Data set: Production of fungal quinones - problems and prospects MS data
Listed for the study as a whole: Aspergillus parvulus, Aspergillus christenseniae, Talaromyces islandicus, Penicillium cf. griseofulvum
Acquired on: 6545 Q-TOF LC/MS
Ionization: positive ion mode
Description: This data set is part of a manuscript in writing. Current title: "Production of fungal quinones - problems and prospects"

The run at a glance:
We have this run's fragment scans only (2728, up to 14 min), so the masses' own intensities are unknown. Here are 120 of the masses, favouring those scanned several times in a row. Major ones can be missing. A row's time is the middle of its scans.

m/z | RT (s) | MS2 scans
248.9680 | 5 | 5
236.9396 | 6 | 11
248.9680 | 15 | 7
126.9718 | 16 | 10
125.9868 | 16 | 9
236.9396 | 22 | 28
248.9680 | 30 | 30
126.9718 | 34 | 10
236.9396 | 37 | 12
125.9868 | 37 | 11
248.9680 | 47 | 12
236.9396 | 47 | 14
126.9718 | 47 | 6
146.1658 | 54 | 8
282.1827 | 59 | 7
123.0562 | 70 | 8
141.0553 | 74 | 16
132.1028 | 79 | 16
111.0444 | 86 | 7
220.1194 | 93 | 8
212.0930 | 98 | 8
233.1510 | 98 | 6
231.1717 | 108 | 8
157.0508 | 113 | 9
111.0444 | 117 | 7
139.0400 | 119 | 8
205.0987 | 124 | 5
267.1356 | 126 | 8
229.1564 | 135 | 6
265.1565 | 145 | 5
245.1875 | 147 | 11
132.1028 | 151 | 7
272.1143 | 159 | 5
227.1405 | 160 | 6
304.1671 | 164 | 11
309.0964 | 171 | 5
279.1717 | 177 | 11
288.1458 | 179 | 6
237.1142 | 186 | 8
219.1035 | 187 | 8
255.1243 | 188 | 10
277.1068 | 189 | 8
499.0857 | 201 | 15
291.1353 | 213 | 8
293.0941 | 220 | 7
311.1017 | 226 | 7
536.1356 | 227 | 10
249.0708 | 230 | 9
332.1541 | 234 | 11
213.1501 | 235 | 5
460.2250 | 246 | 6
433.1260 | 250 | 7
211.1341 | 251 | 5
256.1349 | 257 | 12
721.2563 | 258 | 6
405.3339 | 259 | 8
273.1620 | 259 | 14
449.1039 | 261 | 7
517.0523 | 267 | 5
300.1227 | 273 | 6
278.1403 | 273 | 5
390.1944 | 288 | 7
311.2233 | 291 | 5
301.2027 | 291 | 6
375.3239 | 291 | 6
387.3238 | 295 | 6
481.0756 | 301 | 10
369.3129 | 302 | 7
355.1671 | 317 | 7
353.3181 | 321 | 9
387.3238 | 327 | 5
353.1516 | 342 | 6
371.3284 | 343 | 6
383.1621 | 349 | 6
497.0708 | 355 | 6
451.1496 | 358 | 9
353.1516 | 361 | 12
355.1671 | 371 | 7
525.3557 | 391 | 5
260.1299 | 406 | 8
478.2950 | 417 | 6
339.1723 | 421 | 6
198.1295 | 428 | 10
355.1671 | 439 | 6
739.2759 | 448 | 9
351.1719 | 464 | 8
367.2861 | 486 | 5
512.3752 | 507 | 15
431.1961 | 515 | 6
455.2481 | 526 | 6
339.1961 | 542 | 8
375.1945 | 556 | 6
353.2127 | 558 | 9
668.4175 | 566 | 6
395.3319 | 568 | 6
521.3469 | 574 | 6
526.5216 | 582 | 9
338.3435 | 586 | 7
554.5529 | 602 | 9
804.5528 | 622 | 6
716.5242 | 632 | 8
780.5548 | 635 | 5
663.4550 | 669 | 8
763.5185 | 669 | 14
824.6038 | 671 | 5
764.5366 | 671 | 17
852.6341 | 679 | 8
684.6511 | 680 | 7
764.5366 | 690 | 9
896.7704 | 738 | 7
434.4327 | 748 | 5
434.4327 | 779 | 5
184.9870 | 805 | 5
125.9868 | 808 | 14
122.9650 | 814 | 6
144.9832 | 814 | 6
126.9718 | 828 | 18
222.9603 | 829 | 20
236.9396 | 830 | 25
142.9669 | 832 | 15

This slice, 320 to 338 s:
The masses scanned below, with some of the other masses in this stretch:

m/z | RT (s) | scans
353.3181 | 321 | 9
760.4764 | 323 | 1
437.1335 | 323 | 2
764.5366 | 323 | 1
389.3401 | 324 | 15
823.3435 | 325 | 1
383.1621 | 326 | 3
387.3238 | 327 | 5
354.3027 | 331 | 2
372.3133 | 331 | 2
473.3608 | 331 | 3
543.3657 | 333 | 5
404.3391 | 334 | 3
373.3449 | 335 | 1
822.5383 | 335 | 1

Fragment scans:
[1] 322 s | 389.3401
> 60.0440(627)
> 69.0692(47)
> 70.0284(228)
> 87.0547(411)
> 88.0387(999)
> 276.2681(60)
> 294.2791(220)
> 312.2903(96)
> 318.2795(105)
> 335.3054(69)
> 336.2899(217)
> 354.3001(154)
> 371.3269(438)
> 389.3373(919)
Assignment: Likely formula C21H44N2O4 ([M+H]+, ion C21H45N2O4+). Confidence 0.84.
Annotated peaks:
  60.0440 C2H6NO+
  69.0692 C5H9+
  70.0284 C3H4NO+
  87.0547 C3H7N2O+
  88.0387 C3H6NO2+
  276.2681 C19H34N+
  294.2791 C19H36NO+
  312.2903 C19H38NO2+
  318.2795 C21H36NO+
  335.3054 C21H39N2O+
  336.2899 C21H38NO2+
  354.3001 C21H40NO3+
  371.3269 C21H43N2O3+
  389.3373 precursor

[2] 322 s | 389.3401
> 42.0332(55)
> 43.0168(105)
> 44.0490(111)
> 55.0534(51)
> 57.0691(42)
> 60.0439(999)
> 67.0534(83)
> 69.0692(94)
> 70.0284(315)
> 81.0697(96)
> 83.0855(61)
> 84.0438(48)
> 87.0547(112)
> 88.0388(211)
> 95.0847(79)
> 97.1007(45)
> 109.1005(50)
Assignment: Likely formula C21H44N2O4 ([M+H]+, ion C21H45N2O4+). Confidence 0.94.
Annotated peaks:
  42.0332 C2H4N+
  43.0168 C2H3O+
  44.0490 C2H6N+
  55.0534 C4H7+
  57.0691 C4H9+
  60.0439 C2H6NO+
  67.0534 C5H7+
  69.0692 C5H9+
  70.0284 C3H4NO+
  81.0697 C6H9+
  83.0855 C6H11+
  84.0438 C4H6NO+
  87.0547 C3H7N2O+
  88.0388 C3H6NO2+
  95.0847 C7H11+
  97.1007 C7H13+
  109.1005 C8H13+

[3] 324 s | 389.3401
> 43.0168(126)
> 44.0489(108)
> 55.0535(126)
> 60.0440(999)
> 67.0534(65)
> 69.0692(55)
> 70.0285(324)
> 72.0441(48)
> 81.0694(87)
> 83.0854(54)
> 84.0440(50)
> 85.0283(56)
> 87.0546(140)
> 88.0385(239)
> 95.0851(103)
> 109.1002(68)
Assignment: Likely formula C21H44N2O4 ([M+H]+, ion C21H45N2O4+). Confidence 0.94.
Annotated peaks:
  43.0168 C2H3O+
  44.0489 C2H6N+
  55.0535 C4H7+
  60.0440 C2H6NO+
  67.0534 C5H7+
  69.0692 C5H9+
  70.0285 C3H4NO+
  72.0441 C3H6NO+
  81.0694 C6H9+
  83.0854 C6H11+
  84.0440 C4H6NO+
  85.0283 C4H5O2+
  87.0546 C3H7N2O+
  88.0385 C3H6NO2+
  95.0851 C7H11+
  109.1002 C8H13+

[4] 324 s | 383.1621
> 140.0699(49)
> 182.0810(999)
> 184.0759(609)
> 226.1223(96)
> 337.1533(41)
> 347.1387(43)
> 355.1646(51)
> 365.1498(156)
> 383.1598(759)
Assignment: Formula only (level 4): C21H22N2O5, [M+H]+.
Annotated peaks:
  140.0699 C7H10NO2+
  182.0810 C9H12NO3+
  184.0759 C12H10NO+
  226.1223 C15H16NO+
  337.1533 C20H21N2O3+
  347.1387 C21H19N2O3+
  355.1646 C20H23N2O4+
  365.1498 C21H21N2O4+
  383.1598 precursor

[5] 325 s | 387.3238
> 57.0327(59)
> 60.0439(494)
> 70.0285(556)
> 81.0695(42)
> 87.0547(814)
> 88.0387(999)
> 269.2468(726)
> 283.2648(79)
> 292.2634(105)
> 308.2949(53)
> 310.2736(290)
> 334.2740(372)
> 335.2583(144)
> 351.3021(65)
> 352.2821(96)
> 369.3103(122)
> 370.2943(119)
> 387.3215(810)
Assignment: Likely formula C21H42N2O4 ([M+H]+, ion C21H43N2O4+). Confidence 0.92.
Annotated peaks:
  57.0327 C3H5O+
  60.0439 C2H6NO+
  70.0285 C3H4NO+
  81.0695 C6H9+
  87.0547 C3H7N2O+
  88.0387 C3H6NO2+
  269.2468 C17H33O2+
  292.2634 C19H34NO+
  308.2949 C20H38NO+
  310.2736 C19H36NO2+
  334.2740 C21H36NO2+
  352.2821 C21H38NO3+
  369.3103 C21H41N2O3+
  370.2943 C21H40NO4+
  387.3215 precursor

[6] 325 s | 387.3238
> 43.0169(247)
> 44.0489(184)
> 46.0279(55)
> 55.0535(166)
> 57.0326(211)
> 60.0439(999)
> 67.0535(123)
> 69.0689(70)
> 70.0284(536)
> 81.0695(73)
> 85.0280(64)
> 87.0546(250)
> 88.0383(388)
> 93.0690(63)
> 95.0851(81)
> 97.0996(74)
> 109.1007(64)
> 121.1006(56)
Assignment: Ion formula probably C21H43N2O4+. Confidence 0.53.
Annotated peaks:
  43.0169 C2H3O+
  44.0489 C2H6N+
  46.0279 CH4NO+
  55.0535 C4H7+
  57.0326 C3H5O+
  60.0439 C2H6NO+
  67.0535 C5H7+
  69.0689 C5H9+
  70.0284 C3H4NO+
  81.0695 C6H9+
  85.0280 C4H5O2+
  87.0546 C3H7N2O+
  88.0383 C3H6NO2+
  93.0690 C7H9+
  95.0851 C7H11+
  109.1007 C8H13+
  121.1006 C9H13+

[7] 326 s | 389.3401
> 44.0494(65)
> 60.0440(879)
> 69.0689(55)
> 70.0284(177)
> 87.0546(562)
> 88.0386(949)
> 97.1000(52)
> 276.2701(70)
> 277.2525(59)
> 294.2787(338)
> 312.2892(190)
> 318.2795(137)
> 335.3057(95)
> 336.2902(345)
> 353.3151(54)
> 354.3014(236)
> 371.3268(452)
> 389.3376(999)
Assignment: Likely formula C21H44N2O4 ([M+H]+, ion C21H45N2O4+). Confidence 0.83.
Annotated peaks:
  44.0494 C2H6N+
  60.0440 C2H6NO+
  69.0689 C5H9+
  70.0284 C3H4NO+
  87.0546 C3H7N2O+
  88.0386 C3H6NO2+
  97.1000 C7H13+
  277.2525 C19H33O+
  294.2787 C19H36NO+
  312.2892 C19H38NO2+
  318.2795 C21H36NO+
  335.3057 C21H39N2O+
  336.2902 C21H38NO2+
  353.3151 C21H41N2O2+
  354.3014 C21H40NO3+
  371.3268 C21H43N2O3+
  389.3376 precursor

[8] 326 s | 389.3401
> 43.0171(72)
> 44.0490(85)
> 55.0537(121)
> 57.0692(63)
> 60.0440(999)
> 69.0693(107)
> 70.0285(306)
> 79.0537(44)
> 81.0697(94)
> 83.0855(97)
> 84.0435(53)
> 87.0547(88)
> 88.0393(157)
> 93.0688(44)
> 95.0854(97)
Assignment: Likely formula C21H44N2O4 ([M+H]+, ion C21H45N2O4+). Confidence 0.93.
Annotated peaks:
  43.0171 C2H3O+
  44.0490 C2H6N+
  55.0537 C4H7+
  57.0692 C4H9+
  60.0440 C2H6NO+
  69.0693 C5H9+
  70.0285 C3H4NO+
  79.0537 C6H7+
  81.0697 C6H9+
  83.0855 C6H11+
  84.0435 C4H6NO+
  87.0547 C3H7N2O+
  88.0393 C3H6NO2+
  93.0688 C7H9+
  95.0854 C7H11+

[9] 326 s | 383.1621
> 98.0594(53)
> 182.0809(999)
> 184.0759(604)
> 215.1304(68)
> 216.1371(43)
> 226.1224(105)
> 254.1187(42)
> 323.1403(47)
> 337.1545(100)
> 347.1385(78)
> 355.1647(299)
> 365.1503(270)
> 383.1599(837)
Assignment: Best formula C21H22N2O5 as [M+H]+; not identified further.
Annotated peaks:
  98.0594 C5H8NO+
  182.0809 C9H12NO3+
  184.0759 C12H10NO+
  216.1371 C14H18NO+
  226.1224 C15H16NO+
  337.1545 C20H21N2O3+
  347.1385 C21H19N2O3+
  355.1647 C20H23N2O4+
  365.1503 C21H21N2O4+
  383.1599 precursor

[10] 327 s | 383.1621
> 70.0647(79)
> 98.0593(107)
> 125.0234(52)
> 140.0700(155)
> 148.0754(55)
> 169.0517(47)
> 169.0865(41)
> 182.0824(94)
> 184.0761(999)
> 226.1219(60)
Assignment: Candidate ion formulas, none certain: C21H23N2O5+, score 0.74. If right, neutral C21H22N2O5, [M+H]+. Under C21H23N2O5+: peaks explained: 226.1219 C15H16NO+, 184.0761 C12H10NO+, 169.0865 C9H13O3+, 148.0754 C9H10NO+, 140.0700 C7H10NO2+, 125.0234 C6H5O3+, 98.0593 C5H8NO+, 70.0647 C4H8N+.

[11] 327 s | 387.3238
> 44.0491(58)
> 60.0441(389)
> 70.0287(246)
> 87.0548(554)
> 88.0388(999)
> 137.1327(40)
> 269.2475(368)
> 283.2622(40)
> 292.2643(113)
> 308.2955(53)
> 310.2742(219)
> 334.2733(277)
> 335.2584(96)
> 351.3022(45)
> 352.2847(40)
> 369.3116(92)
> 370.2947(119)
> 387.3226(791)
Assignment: Likely formula C21H42N2O4 ([M+H]+, ion C21H43N2O4+). Confidence 0.92.
Annotated peaks:
  44.0491 C2H6N+
  60.0441 C2H6NO+
  70.0287 C3H4NO+
  87.0548 C3H7N2O+
  88.0388 C3H6NO2+
  137.1327 C10H17+
  269.2475 C17H33O2+
  283.2622 C18H35O2+
  292.2643 C19H34NO+
  308.2955 C20H38NO+
  310.2742 C19H36NO2+
  334.2733 C21H36NO2+
  352.2847 C21H38NO3+
  369.3116 C21H41N2O3+
  370.2947 C21H40NO4+
  387.3226 precursor

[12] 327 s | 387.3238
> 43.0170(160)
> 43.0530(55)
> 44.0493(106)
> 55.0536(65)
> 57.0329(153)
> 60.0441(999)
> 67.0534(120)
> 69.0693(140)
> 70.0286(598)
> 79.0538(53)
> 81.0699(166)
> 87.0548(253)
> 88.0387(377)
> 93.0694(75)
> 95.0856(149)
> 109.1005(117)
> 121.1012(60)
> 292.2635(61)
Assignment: Ion formula probably C21H43N2O4+. Confidence 0.53.
Annotated peaks:
  43.0170 C2H3O+
  44.0493 C2H6N+
  55.0536 C4H7+
  57.0329 C3H5O+
  60.0441 C2H6NO+
  67.0534 C5H7+
  69.0693 C5H9+
  70.0286 C3H4NO+
  79.0538 C6H7+
  81.0699 C6H9+
  87.0548 C3H7N2O+
  88.0387 C3H6NO2+
  93.0694 C7H9+
  95.0856 C7H11+
  109.1005 C8H13+
  121.1012 C9H13+
  292.2635 C19H34NO+

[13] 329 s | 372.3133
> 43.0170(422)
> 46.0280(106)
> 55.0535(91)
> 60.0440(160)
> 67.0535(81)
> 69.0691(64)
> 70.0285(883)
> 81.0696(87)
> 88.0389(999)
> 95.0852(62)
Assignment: The ion is C21H42NO4+. Confidence 0.99.
Annotated peaks:
  43.0170 C2H3O+
  46.0280 CH4NO+
  55.0535 C4H7+
  60.0440 C2H6NO+
  67.0535 C5H7+
  69.0691 C5H9+
  70.0285 C3H4NO+
  81.0696 C6H9+
  88.0389 C3H6NO2+
  95.0852 C7H11+

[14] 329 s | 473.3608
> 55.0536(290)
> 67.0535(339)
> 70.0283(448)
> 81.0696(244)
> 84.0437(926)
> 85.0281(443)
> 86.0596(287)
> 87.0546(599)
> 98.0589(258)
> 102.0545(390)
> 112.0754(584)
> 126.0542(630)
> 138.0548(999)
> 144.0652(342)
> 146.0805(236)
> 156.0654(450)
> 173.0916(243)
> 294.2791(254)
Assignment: Ion formula probably C25H49N2O6+. Confidence 0.70.
Annotated peaks:
  55.0536 C4H7+
  67.0535 C5H7+
  70.0283 C3H4NO+
  81.0696 C6H9+
  84.0437 C4H6NO+
  85.0281 C4H5O2+
  86.0596 C4H8NO+
  87.0546 C3H7N2O+
  98.0589 C5H8NO+
  102.0545 C4H8NO2+
  112.0754 C6H10NO+
  126.0542 C6H8NO2+
  138.0548 C7H8NO2+
  144.0652 C6H10NO3+
  146.0805 C6H12NO3+
  156.0654 C7H10NO3+
  173.0916 C7H13N2O3+
  294.2791 C19H36NO+

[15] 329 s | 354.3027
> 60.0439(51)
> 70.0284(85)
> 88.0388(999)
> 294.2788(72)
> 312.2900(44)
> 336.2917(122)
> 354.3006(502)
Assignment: The ion is C21H40NO3+. Confidence 1.00.
Annotated peaks:
  60.0439 C2H6NO+
  70.0284 C3H4NO+
  88.0388 C3H6NO2+
  294.2788 C19H36NO+
  312.2900 C19H38NO2+
  354.3006 precursor

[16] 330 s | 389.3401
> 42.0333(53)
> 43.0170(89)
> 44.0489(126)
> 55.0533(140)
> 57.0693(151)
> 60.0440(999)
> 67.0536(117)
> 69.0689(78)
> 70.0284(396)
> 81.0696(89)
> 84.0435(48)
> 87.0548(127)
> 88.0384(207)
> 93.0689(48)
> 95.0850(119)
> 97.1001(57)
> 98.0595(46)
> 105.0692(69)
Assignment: Likely formula C21H44N2O4 ([M+H]+, ion C21H45N2O4+). Confidence 0.92.
Annotated peaks:
  42.0333 C2H4N+
  43.0170 C2H3O+
  44.0489 C2H6N+
  55.0533 C4H7+
  57.0693 C4H9+
  60.0440 C2H6NO+
  67.0536 C5H7+
  69.0689 C5H9+
  70.0284 C3H4NO+
  81.0696 C6H9+
  84.0435 C4H6NO+
  87.0548 C3H7N2O+
  88.0384 C3H6NO2+
  93.0689 C7H9+
  95.0850 C7H11+
  97.1001 C7H13+
  98.0595 C5H8NO+
  105.0692 C8H9+

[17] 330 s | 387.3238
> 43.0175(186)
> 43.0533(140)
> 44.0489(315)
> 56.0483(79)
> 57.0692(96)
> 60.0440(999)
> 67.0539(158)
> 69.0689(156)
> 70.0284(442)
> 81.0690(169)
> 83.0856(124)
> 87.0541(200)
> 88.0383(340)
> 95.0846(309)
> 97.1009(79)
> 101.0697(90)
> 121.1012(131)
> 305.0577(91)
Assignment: Ion formula probably C21H43N2O4+. Confidence 0.53.
Annotated peaks:
  43.0175 C2H3O+
  43.0533 C3H7+
  44.0489 C2H6N+
  57.0692 C4H9+
  60.0440 C2H6NO+
  67.0539 C5H7+
  69.0689 C5H9+
  70.0284 C3H4NO+
  81.0690 C6H9+
  83.0856 C6H11+
  87.0541 C3H7N2O+
  88.0383 C3H6NO2+
  95.0846 C7H11+
  97.1009 C7H13+
  101.0697 C4H9N2O+
  121.1012 C9H13+

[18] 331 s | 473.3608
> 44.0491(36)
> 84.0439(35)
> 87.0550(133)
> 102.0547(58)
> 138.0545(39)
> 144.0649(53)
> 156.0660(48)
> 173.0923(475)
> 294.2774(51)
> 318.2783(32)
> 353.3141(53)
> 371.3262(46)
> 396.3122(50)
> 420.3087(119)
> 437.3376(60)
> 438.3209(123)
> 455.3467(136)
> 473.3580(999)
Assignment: Ion formula probably C25H49N2O6+. Confidence 0.86.
Annotated peaks:
  44.0491 C2H6N+
  84.0439 C4H6NO+
  87.0550 C3H7N2O+
  102.0547 C4H8NO2+
  138.0545 C7H8NO2+
  144.0649 C6H10NO3+
  156.0660 C7H10NO3+
  173.0923 C7H13N2O3+
  294.2774 C19H36NO+
  353.3141 C21H41N2O2+
  371.3262 C21H43N2O3+
  420.3087 C25H42NO4+
  437.3376 C25H45N2O4+
  438.3209 C25H44NO5+
  455.3467 C25H47N2O5+
  473.3580 precursor

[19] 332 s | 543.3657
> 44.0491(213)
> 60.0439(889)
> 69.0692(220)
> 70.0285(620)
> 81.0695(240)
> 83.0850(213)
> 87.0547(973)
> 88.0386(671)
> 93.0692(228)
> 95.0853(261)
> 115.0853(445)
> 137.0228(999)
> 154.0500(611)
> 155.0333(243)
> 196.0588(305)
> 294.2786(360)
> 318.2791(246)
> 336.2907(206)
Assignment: Fragments with one fitting formula: 154.0500 C7H8NO3+, 95.0853 C7H11+, 93.0692 C7H9+, 88.0386 C3H6NO2+, 87.0547 C3H7N2O+, 83.0850 C6H11+, 81.0695 C6H9+, 70.0285 C3H4NO+, 69.0692 C5H9+, 60.0439 C2H6NO+, 44.0491 C2H6N+.

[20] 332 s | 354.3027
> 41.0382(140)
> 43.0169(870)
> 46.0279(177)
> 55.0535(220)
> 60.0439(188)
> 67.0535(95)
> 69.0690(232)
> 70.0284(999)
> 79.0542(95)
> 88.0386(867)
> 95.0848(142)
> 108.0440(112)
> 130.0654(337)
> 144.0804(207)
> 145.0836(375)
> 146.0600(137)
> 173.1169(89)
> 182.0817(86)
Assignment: Likely formula C21H39NO3 ([M+H]+, ion C21H40NO3+). Confidence 0.88.
Annotated peaks:
  41.0382 C3H5+
  43.0169 C2H3O+
  46.0279 CH4NO+
  55.0535 C4H7+
  60.0439 C2H6NO+
  67.0535 C5H7+
  69.0690 C5H9+
  70.0284 C3H4NO+
  79.0542 C6H7+
  88.0386 C3H6NO2+
  95.0848 C7H11+
  108.0440 C6H6NO+
  130.0654 C9H8N+
  144.0804 C10H10N+
  173.1169 C9H17O3+

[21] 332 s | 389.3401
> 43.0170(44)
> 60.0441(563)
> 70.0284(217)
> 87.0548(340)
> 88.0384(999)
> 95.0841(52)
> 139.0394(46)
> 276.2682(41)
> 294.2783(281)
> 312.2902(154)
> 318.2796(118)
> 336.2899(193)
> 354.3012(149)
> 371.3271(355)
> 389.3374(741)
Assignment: The ion is C21H45N2O4+. Confidence 0.92.
Annotated peaks:
  43.0170 C2H3O+
  60.0441 C2H6NO+
  70.0284 C3H4NO+
  87.0548 C3H7N2O+
  88.0384 C3H6NO2+
  139.0394 C7H7O3+
  276.2682 C19H34N+
  294.2783 C19H36NO+
  312.2902 C19H38NO2+
  318.2796 C21H36NO+
  336.2899 C21H38NO2+
  354.3012 C21H40NO3+
  371.3271 C21H43N2O3+
  389.3374 precursor

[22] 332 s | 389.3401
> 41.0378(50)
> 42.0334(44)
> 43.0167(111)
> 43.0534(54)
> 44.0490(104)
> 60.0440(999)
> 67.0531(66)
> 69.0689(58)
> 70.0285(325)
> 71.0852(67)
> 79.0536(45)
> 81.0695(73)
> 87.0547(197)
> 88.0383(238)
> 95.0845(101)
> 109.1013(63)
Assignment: Likely formula C21H44N2O4 ([M+H]+, ion C21H45N2O4+). Confidence 0.93.
Annotated peaks:
  41.0378 C3H5+
  42.0334 C2H4N+
  43.0167 C2H3O+
  43.0534 C3H7+
  44.0490 C2H6N+
  60.0440 C2H6NO+
  67.0531 C5H7+
  69.0689 C5H9+
  70.0285 C3H4NO+
  71.0852 C5H11+
  79.0536 C6H7+
  81.0695 C6H9+
  87.0547 C3H7N2O+
  88.0383 C3H6NO2+
  95.0845 C7H11+
  109.1013 C8H13+

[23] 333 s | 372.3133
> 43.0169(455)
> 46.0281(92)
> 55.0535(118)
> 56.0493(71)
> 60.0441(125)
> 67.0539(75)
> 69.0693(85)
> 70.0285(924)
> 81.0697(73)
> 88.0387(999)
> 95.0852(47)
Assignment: The ion is C21H42NO4+. Confidence 0.99.
Annotated peaks:
  43.0169 C2H3O+
  46.0281 CH4NO+
  55.0535 C4H7+
  56.0493 C3H6N+
  60.0441 C2H6NO+
  67.0539 C5H7+
  69.0693 C5H9+
  70.0285 C3H4NO+
  81.0697 C6H9+
  88.0387 C3H6NO2+
  95.0852 C7H11+

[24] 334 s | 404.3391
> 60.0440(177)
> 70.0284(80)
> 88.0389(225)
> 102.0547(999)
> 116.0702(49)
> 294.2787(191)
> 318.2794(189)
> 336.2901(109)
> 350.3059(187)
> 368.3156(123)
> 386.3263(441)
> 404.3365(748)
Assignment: The ion is C22H46NO5+. Confidence 0.99. Likely class: Fatty Acyls.
Annotated peaks:
  60.0440 C2H6NO+
  70.0284 C3H4NO+
  88.0389 C3H6NO2+
  102.0547 C4H8NO2+
  116.0702 C5H10NO2+
  294.2787 C19H36NO+
  318.2794 C21H36NO+
  336.2901 C21H38NO2+
  350.3059 C22H40NO2+
  368.3156 C22H42NO3+
  386.3263 C22H44NO4+
  404.3365 precursor

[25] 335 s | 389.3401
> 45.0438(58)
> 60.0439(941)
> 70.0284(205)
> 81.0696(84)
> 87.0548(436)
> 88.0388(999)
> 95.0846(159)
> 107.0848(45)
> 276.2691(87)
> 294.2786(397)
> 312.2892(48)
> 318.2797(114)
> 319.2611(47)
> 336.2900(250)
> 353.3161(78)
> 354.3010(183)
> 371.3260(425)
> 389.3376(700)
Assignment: The ion is C21H45N2O4+. Confidence 0.92.
Annotated peaks:
  60.0439 C2H6NO+
  70.0284 C3H4NO+
  81.0696 C6H9+
  87.0548 C3H7N2O+
  88.0388 C3H6NO2+
  95.0846 C7H11+
  107.0848 C8H11+
  276.2691 C19H34N+
  294.2786 C19H36NO+
  312.2892 C19H38NO2+
  318.2797 C21H36NO+
  336.2900 C21H38NO2+
  353.3161 C21H41N2O2+
  354.3010 C21H40NO3+
  371.3260 C21H43N2O3+
  389.3376 precursor

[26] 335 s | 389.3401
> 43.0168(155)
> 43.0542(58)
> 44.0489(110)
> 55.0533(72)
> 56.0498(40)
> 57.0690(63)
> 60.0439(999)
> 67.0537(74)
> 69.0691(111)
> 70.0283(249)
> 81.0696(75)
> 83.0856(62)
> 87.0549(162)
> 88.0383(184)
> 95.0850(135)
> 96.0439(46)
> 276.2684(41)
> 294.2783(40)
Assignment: Likely formula C21H44N2O4 ([M+H]+, ion C21H45N2O4+). Confidence 0.93.
Annotated peaks:
  43.0168 C2H3O+
  43.0542 C3H7+
  44.0489 C2H6N+
  55.0533 C4H7+
  56.0498 C3H6N+
  57.0690 C4H9+
  60.0439 C2H6NO+
  67.0537 C5H7+
  69.0691 C5H9+
  70.0283 C3H4NO+
  81.0696 C6H9+
  83.0856 C6H11+
  87.0549 C3H7N2O+
  88.0383 C3H6NO2+
  95.0850 C7H11+
  96.0439 C5H6NO+
  276.2684 C19H34N+
  294.2783 C19H36NO+

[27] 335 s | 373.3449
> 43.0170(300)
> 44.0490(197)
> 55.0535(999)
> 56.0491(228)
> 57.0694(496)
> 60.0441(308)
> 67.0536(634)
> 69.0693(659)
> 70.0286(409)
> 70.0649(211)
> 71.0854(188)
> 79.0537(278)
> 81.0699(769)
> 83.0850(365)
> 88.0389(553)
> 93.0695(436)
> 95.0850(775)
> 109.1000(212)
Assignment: Likely formula C21H44N2O3 ([M+H]+, ion C21H45N2O3+). Confidence 0.97. Likely class: Fatty Acyls.
Annotated peaks:
  43.0170 C2H3O+
  44.0490 C2H6N+
  55.0535 C4H7+
  56.0491 C3H6N+
  57.0694 C4H9+
  60.0441 C2H6NO+
  67.0536 C5H7+
  69.0693 C5H9+
  70.0286 C3H4NO+
  70.0649 C4H8N+
  71.0854 C5H11+
  79.0537 C6H7+
  81.0699 C6H9+
  83.0850 C6H11+
  88.0389 C3H6NO2+
  93.0695 C7H9+
  95.0850 C7H11+
  109.1000 C8H13+

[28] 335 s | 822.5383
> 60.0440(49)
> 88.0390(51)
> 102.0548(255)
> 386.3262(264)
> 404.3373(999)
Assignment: Fragments with one fitting formula: 102.0548 C4H8NO2+, 88.0390 C3H6NO2+.

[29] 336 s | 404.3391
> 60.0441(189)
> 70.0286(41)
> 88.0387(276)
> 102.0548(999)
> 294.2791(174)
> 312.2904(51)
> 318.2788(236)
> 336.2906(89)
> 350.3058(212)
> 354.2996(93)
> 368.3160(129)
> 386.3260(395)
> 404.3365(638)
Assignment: The ion is C22H46NO5+. Confidence 0.99.
Annotated peaks:
  60.0441 C2H6NO+
  70.0286 C3H4NO+
  88.0387 C3H6NO2+
  102.0548 C4H8NO2+
  294.2791 C19H36NO+
  312.2904 C19H38NO2+
  318.2788 C21H36NO+
  336.2906 C21H38NO2+
  350.3058 C22H40NO2+
  354.2996 C21H40NO3+
  368.3160 C22H42NO3+
  386.3260 C22H44NO4+
  404.3365 precursor

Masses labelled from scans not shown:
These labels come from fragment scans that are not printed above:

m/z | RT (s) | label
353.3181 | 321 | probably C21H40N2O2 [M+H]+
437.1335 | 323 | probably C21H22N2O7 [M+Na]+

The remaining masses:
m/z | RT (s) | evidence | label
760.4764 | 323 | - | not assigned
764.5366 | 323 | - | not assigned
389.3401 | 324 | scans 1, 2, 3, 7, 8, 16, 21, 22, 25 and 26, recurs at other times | probably C21H44N2O4 [M+H]+ (perhaps background, or a peak's tail)
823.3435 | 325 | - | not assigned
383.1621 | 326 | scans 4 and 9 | probably C21H22N2O5 [M+H]+
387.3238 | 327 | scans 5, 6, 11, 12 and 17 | probably C21H42N2O4 [M+H]+
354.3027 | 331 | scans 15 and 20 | probably C21H39NO3 [M+H]+
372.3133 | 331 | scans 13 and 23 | C21H42NO4+
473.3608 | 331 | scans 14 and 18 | tentatively C25H49N2O6+
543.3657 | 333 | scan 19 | not assigned
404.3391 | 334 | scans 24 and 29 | C22H46NO5+
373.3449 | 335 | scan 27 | probably C21H44N2O3 [M+H]+
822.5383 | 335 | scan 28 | not assigned